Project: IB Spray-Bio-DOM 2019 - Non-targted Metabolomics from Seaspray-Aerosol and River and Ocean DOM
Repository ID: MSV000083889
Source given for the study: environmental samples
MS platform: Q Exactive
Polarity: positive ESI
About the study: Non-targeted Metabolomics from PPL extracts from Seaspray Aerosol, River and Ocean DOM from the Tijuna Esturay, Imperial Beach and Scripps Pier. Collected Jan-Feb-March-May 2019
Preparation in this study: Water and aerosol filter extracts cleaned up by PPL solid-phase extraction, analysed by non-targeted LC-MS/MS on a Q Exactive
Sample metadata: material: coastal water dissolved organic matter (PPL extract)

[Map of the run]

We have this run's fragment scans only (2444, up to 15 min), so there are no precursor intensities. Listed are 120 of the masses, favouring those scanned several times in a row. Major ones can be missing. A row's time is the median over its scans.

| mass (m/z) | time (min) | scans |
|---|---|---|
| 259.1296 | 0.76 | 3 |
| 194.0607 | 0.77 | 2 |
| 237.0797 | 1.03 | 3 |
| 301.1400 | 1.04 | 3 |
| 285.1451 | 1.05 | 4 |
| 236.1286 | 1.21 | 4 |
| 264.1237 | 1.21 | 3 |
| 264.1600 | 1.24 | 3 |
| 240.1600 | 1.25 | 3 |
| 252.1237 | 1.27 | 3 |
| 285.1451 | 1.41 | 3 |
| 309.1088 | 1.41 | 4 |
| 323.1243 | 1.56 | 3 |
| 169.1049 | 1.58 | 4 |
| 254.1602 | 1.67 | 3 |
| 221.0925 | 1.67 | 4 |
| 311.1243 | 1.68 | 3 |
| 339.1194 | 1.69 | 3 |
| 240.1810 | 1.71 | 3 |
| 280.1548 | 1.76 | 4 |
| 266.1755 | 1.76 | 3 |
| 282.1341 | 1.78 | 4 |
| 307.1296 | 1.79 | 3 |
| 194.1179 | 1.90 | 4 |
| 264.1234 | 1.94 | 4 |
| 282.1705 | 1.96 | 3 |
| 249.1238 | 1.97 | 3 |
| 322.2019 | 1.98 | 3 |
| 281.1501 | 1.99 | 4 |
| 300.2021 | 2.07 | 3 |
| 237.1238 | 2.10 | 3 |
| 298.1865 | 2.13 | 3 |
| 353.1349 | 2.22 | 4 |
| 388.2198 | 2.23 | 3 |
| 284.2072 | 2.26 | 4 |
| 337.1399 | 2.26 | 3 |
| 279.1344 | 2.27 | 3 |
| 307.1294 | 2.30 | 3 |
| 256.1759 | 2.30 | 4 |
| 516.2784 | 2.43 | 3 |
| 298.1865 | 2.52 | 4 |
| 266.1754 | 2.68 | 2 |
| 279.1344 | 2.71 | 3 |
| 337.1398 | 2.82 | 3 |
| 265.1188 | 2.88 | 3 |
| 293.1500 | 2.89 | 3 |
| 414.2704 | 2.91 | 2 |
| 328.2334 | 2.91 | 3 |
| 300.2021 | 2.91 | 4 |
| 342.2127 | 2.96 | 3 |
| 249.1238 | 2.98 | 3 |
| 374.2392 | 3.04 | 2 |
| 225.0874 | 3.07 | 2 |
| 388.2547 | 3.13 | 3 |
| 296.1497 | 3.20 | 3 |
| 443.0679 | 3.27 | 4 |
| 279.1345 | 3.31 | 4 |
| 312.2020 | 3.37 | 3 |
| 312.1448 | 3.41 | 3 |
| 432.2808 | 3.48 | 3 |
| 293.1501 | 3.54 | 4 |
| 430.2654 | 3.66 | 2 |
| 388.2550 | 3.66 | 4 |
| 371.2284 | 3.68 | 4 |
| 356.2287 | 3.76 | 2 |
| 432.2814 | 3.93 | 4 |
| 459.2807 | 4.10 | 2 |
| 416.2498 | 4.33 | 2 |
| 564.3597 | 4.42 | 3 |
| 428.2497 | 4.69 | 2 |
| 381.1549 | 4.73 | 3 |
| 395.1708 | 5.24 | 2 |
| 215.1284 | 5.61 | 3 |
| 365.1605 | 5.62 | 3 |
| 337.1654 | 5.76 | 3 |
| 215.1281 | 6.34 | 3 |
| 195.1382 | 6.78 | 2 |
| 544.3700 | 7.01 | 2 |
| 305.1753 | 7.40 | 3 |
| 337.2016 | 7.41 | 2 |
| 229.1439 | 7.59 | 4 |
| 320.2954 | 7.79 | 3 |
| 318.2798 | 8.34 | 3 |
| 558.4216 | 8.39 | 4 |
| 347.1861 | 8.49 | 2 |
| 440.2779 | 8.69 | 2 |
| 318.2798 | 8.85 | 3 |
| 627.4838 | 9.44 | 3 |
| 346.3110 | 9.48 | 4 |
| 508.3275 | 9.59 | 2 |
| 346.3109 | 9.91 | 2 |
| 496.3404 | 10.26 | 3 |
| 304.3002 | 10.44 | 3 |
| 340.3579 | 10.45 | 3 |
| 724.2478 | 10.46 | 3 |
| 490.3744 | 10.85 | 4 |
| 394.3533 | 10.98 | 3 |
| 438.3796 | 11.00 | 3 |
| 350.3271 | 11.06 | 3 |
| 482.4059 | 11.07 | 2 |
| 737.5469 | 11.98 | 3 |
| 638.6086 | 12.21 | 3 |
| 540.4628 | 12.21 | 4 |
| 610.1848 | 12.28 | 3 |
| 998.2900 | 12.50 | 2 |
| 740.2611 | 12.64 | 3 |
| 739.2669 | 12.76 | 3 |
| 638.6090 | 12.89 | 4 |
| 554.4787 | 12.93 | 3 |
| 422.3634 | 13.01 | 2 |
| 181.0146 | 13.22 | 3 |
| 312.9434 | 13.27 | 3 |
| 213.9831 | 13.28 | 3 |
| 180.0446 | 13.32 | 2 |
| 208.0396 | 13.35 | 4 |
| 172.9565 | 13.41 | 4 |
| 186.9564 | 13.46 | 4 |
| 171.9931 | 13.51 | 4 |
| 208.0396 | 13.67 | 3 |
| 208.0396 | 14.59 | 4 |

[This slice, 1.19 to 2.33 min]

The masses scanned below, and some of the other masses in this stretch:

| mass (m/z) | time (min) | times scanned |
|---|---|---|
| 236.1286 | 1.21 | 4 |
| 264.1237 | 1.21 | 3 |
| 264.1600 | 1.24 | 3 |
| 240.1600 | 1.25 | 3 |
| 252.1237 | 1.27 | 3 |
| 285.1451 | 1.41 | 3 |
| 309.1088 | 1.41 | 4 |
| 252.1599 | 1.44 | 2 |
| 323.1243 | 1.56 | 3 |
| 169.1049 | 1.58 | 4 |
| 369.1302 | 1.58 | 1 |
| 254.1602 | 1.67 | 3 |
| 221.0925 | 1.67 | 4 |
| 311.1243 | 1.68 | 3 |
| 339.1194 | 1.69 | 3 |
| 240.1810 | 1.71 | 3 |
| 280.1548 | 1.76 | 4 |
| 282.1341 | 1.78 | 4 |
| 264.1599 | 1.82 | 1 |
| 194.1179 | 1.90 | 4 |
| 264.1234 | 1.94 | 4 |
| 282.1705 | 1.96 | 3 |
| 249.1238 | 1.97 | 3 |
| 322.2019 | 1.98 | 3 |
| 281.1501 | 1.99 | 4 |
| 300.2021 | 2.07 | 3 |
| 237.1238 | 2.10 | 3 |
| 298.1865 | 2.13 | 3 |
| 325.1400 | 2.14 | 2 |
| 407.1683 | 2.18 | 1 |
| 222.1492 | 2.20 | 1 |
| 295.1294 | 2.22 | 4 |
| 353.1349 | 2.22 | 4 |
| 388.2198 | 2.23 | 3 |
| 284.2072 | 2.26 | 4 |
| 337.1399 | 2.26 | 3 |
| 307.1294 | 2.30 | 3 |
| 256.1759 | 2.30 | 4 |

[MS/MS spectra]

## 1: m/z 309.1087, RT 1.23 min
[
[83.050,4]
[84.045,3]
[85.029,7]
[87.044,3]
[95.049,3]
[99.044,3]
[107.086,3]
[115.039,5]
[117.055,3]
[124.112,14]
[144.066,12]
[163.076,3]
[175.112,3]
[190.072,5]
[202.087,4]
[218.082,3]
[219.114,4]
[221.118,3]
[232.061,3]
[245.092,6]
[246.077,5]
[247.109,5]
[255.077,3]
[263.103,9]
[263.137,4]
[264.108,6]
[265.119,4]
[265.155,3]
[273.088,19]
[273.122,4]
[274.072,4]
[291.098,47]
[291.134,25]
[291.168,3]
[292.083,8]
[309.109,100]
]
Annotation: Neutral losses: NH3 to 292.083, H2O to 291.098, 2 H2O to 273.088, CH2O2 to 263.103. Fragment formulas: 291.098 C14H15N2O5+, 273.088 C14H13N2O4+, 144.066 C6H10NO3+, 124.112 C8H14N+. C14H17N2O6+; most likely C14H16N2O6 as [M+H]+. No structure assigned.

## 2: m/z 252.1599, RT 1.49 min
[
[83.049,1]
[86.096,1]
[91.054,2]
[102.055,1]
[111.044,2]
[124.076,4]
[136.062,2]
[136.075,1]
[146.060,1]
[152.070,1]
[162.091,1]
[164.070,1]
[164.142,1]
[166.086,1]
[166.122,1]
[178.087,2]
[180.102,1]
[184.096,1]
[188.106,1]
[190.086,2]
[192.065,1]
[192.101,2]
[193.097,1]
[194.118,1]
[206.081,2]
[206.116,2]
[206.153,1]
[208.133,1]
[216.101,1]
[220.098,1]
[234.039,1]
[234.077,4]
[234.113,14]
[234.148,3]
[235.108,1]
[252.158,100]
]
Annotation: Fragment formulas: 190.086 C11H12NO2+, 178.087 C10H12NO2+, 162.091 C10H12NO+, 124.076 C7H10NO+, 111.044 C6H7O2+, 91.054 C7H7+. Best ion formula, uncertain: C14H22NO3+.

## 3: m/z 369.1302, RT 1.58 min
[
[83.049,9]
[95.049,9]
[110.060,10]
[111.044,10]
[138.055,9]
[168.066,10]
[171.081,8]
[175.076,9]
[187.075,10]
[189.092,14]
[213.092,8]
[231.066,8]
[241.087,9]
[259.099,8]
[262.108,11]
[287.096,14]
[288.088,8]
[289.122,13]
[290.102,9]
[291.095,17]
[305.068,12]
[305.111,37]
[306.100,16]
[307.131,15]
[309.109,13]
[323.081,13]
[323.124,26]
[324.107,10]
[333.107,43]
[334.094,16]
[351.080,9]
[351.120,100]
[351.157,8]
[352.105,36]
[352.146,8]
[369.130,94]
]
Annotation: Neutral losses: H2O to 351.120, H2O + NH3 to 334.094, CH2O2 to 323.124, C2H4O2 to 309.109. Ion formula C16H21N2O8+; adduct and structure open. A better scan would help confirm this.

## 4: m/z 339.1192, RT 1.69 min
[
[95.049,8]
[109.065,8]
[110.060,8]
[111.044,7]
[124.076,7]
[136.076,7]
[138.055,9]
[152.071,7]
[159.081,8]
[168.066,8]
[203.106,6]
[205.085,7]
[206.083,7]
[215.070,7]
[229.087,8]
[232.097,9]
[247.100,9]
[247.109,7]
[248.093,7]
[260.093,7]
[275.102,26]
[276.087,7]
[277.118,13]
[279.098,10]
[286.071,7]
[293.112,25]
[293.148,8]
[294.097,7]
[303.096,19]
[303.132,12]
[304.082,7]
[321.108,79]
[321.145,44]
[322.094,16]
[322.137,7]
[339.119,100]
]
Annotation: Neutral losses: H2O to 321.108, C2H4O2 to 279.098. Fragments: 321.108 C15H17N2O6+, 277.118 C14H17N2O4+. Ion formula C15H19N2O7+; adduct and structure open.

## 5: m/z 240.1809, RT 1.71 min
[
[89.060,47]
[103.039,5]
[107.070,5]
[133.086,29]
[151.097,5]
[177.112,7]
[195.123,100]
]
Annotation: Neutral losses: C2H7N to 195.123. Fragment formulas: 195.123 C8H19O5+, 177.112 C8H17O4+, 151.097 C6H15O4+, 89.060 C4H9O2+. [M+NH4]+ of C10H22O5, probably 3,6,9,12-Tetraoxatetradecan-1-ol, CCOCCOCCOCCOCCO. Class: Organooxygen compounds.
Ranked candidates for C10H22O5 [M+NH4]+: 3,6,9,12-Tetraoxatetradecan-1-ol, CCOCCOCCOCCOCCO 73%; not listed 27%

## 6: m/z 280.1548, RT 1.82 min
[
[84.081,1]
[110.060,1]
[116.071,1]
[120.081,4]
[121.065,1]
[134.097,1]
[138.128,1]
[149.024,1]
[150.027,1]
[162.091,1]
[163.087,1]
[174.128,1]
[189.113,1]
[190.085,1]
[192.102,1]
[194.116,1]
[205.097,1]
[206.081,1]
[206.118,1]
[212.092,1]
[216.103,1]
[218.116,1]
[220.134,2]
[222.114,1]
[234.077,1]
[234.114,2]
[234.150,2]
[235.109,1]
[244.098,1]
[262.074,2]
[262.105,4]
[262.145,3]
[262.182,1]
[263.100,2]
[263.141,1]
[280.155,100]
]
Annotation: Neutral losses: H2O to 262.145, CH2O2 to 234.150, C2H6O to 234.114, C2H4O2 to 220.134. Assigned product ions: 262.145 C15H20NO3+, 220.134 C13H18NO2+, 120.081 C8H10N+. Ion formula C15H22NO4+; adduct and structure open.

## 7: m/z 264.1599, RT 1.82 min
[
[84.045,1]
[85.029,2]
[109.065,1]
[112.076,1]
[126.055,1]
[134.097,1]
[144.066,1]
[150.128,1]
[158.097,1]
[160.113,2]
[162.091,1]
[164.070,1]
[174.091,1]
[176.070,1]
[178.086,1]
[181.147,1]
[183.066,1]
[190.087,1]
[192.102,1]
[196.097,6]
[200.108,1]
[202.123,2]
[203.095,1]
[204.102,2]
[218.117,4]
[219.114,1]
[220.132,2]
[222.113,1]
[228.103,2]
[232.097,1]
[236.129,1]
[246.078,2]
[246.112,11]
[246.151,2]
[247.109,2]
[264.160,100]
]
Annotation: Neutral losses: C3H6 to 222.113, C2H6O to 218.117, C5H8 to 196.097. Best ion formula, uncertain: C15H22NO3+. A better scan would help confirm this.

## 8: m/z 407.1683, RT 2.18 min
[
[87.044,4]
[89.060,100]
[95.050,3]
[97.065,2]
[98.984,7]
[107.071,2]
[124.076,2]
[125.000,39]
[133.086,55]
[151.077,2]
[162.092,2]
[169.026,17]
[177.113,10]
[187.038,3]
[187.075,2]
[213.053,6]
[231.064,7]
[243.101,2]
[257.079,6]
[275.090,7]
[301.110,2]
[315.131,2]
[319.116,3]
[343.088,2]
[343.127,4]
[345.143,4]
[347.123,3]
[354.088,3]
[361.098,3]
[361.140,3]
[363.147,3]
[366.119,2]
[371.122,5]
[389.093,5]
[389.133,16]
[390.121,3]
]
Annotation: Fragment formulas: 133.086 C6H13O3+, 125.000 C2H6O4P+, 89.060 C4H9O2+. C14H32O11P+; most likely C14H31O11P as [M+H]+. No structure assigned. Class: Organic phosphoric acids and derivatives.
Ranked candidates for C14H31O11P [M+H]+: O=P(O)(O)OCCOCCOCCOCCOCCOCCOCCO (in silico) 20%; not listed 80%

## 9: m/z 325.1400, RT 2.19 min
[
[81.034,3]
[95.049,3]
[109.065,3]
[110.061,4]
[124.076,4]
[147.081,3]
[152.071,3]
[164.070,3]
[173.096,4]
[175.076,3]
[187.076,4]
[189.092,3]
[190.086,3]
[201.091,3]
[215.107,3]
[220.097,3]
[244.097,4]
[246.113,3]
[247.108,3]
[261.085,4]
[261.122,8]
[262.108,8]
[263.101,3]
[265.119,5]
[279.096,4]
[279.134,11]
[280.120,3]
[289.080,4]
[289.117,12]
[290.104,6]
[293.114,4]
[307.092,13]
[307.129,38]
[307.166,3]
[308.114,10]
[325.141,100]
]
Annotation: Fragment formulas: 307.129 C15H19N2O5+, 279.134 C14H19N2O4+. Ion formula C15H21N2O6+; adduct and structure open.

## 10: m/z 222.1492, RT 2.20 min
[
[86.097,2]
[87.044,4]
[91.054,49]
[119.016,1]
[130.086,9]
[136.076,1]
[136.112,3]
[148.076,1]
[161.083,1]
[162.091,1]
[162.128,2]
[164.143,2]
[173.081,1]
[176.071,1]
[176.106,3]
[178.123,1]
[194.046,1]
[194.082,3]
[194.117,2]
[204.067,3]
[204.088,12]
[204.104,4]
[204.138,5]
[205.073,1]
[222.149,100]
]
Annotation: Assigned product ions: 204.138 C13H18NO+, 130.086 C6H12NO2+, 91.054 C7H7+, 87.044 C4H7O2+. Ion formula C13H20NO2+; adduct and structure open.

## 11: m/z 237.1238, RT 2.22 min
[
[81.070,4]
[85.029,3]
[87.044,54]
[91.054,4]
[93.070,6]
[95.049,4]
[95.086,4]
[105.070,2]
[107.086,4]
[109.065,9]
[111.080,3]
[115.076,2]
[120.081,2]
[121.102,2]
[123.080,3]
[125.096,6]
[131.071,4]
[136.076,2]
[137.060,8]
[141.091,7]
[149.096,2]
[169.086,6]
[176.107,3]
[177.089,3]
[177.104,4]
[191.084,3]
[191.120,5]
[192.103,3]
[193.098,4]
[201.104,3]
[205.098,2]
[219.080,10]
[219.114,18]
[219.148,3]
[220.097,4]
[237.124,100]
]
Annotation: Assigned product ions: 219.114 C12H15N2O2+, 137.060 C8H9O2+, 109.065 C7H9O+, 87.044 C4H7O2+. Ion formula C12H17N2O3+; adduct and structure open.

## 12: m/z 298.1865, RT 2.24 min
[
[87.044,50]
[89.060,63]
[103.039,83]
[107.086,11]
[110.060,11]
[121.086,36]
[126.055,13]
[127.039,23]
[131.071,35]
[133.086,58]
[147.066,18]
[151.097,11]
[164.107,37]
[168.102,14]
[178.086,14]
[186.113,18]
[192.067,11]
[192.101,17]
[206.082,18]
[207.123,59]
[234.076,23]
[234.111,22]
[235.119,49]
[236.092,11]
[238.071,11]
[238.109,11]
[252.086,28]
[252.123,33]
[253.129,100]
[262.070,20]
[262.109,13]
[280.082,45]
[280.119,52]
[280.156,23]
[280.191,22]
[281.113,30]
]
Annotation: Assigned product ions: 253.129 C10H21O7+, 103.039 C4H7O3+, 89.060 C4H9O2+. Ion formula C12H28NO7+; adduct and structure open.

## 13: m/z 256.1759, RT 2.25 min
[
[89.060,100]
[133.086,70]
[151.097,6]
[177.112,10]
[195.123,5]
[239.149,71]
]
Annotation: Assigned product ions: 239.149 C10H23O6+, 133.086 C6H13O3+, 89.060 C4H9O2+. pentaethylene glycol, OCCOCCOCCOCCOCCO; C10H22O6, [M+NH4]+. No standard was run. Class: Organooxygen compounds.
Ranked candidates for C10H22O6 [M+NH4]+: pentaethylene glycol, OCCOCCOCCOCCOCCO 91%; not listed 9%

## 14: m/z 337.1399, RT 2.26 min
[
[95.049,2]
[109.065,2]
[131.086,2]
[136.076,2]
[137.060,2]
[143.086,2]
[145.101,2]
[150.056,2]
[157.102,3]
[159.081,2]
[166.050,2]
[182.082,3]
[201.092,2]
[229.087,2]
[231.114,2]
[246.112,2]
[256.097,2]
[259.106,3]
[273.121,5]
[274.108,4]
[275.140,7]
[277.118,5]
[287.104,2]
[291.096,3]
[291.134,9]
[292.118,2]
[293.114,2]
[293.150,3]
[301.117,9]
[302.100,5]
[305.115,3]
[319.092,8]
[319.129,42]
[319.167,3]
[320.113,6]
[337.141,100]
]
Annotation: Fragments: 320.113 C16H18NO6+, 319.129 C16H19N2O5+, 291.134 C15H19N2O4+, 277.118 C14H17N2O4+, 275.140 C15H19N2O3+, 274.108 C15H16NO4+. C16H21N2O6+; most likely C16H20N2O6 as [M+H]+. No structure assigned.

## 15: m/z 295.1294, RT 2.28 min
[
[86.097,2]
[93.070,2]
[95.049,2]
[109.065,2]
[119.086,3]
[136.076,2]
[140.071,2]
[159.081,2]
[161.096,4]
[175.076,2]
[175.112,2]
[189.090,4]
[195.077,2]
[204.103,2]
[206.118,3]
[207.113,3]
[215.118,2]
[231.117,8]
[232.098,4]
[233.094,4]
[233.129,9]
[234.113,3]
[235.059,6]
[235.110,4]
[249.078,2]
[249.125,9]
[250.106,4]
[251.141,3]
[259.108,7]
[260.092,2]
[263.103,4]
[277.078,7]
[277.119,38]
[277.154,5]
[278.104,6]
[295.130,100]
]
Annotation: Assigned product ions: 277.119 C14H17N2O4+, 249.125 C13H17N2O3+. Ion formula C14H19N2O5+; adduct and structure open.

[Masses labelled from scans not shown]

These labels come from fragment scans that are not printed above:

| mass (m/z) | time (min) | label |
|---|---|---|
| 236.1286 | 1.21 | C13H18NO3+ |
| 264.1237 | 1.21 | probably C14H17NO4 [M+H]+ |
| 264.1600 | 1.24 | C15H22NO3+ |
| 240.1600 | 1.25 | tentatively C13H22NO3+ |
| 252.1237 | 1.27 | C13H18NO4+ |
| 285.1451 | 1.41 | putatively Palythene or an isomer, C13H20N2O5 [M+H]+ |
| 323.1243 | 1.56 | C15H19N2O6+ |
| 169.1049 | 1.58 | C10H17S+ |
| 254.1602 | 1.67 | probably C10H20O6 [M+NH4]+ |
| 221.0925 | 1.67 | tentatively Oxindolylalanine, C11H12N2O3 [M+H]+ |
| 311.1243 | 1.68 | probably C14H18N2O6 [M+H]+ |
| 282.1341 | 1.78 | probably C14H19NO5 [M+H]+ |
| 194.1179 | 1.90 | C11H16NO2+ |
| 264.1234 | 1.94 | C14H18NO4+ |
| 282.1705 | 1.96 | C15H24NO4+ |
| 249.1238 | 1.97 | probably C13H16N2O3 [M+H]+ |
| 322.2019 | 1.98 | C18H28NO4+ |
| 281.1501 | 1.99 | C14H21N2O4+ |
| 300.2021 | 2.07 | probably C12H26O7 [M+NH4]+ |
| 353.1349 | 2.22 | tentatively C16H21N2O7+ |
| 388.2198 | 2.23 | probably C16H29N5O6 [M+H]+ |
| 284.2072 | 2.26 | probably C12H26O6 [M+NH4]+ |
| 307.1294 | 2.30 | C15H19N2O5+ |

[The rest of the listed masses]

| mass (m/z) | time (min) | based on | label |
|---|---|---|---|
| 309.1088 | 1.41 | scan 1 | probably C14H16N2O6 [M+H]+ |
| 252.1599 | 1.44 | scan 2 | tentatively C14H22NO3+ |
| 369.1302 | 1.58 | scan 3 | probably C16H21N2O8+ |
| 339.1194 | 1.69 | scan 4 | probably C15H19N2O7+ |
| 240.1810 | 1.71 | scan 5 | likely 3,6,9,12-Tetraoxatetradecan-1-ol, C10H22O5 [M+NH4]+, usually a lab contaminant |
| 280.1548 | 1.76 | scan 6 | C15H22NO4+ |
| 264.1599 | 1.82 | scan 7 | tentatively C15H22NO3+ |
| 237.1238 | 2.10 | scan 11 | C12H17N2O3+ |
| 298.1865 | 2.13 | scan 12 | C12H28NO7+ |
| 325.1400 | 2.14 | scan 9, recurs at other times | C15H21N2O6+ (perhaps background, or a peak's tail) |
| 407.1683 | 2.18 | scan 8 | probably C14H31O11P [M+H]+ |
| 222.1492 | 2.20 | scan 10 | C13H20NO2+ |
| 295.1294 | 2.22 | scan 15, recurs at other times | C14H19N2O5+ (perhaps background, or a peak's tail) |
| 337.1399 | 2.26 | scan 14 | probably C16H20N2O6 [M+H]+ |
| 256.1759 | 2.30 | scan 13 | pentaethylene glycol, C10H22O6 [M+NH4]+, usually a lab contaminant |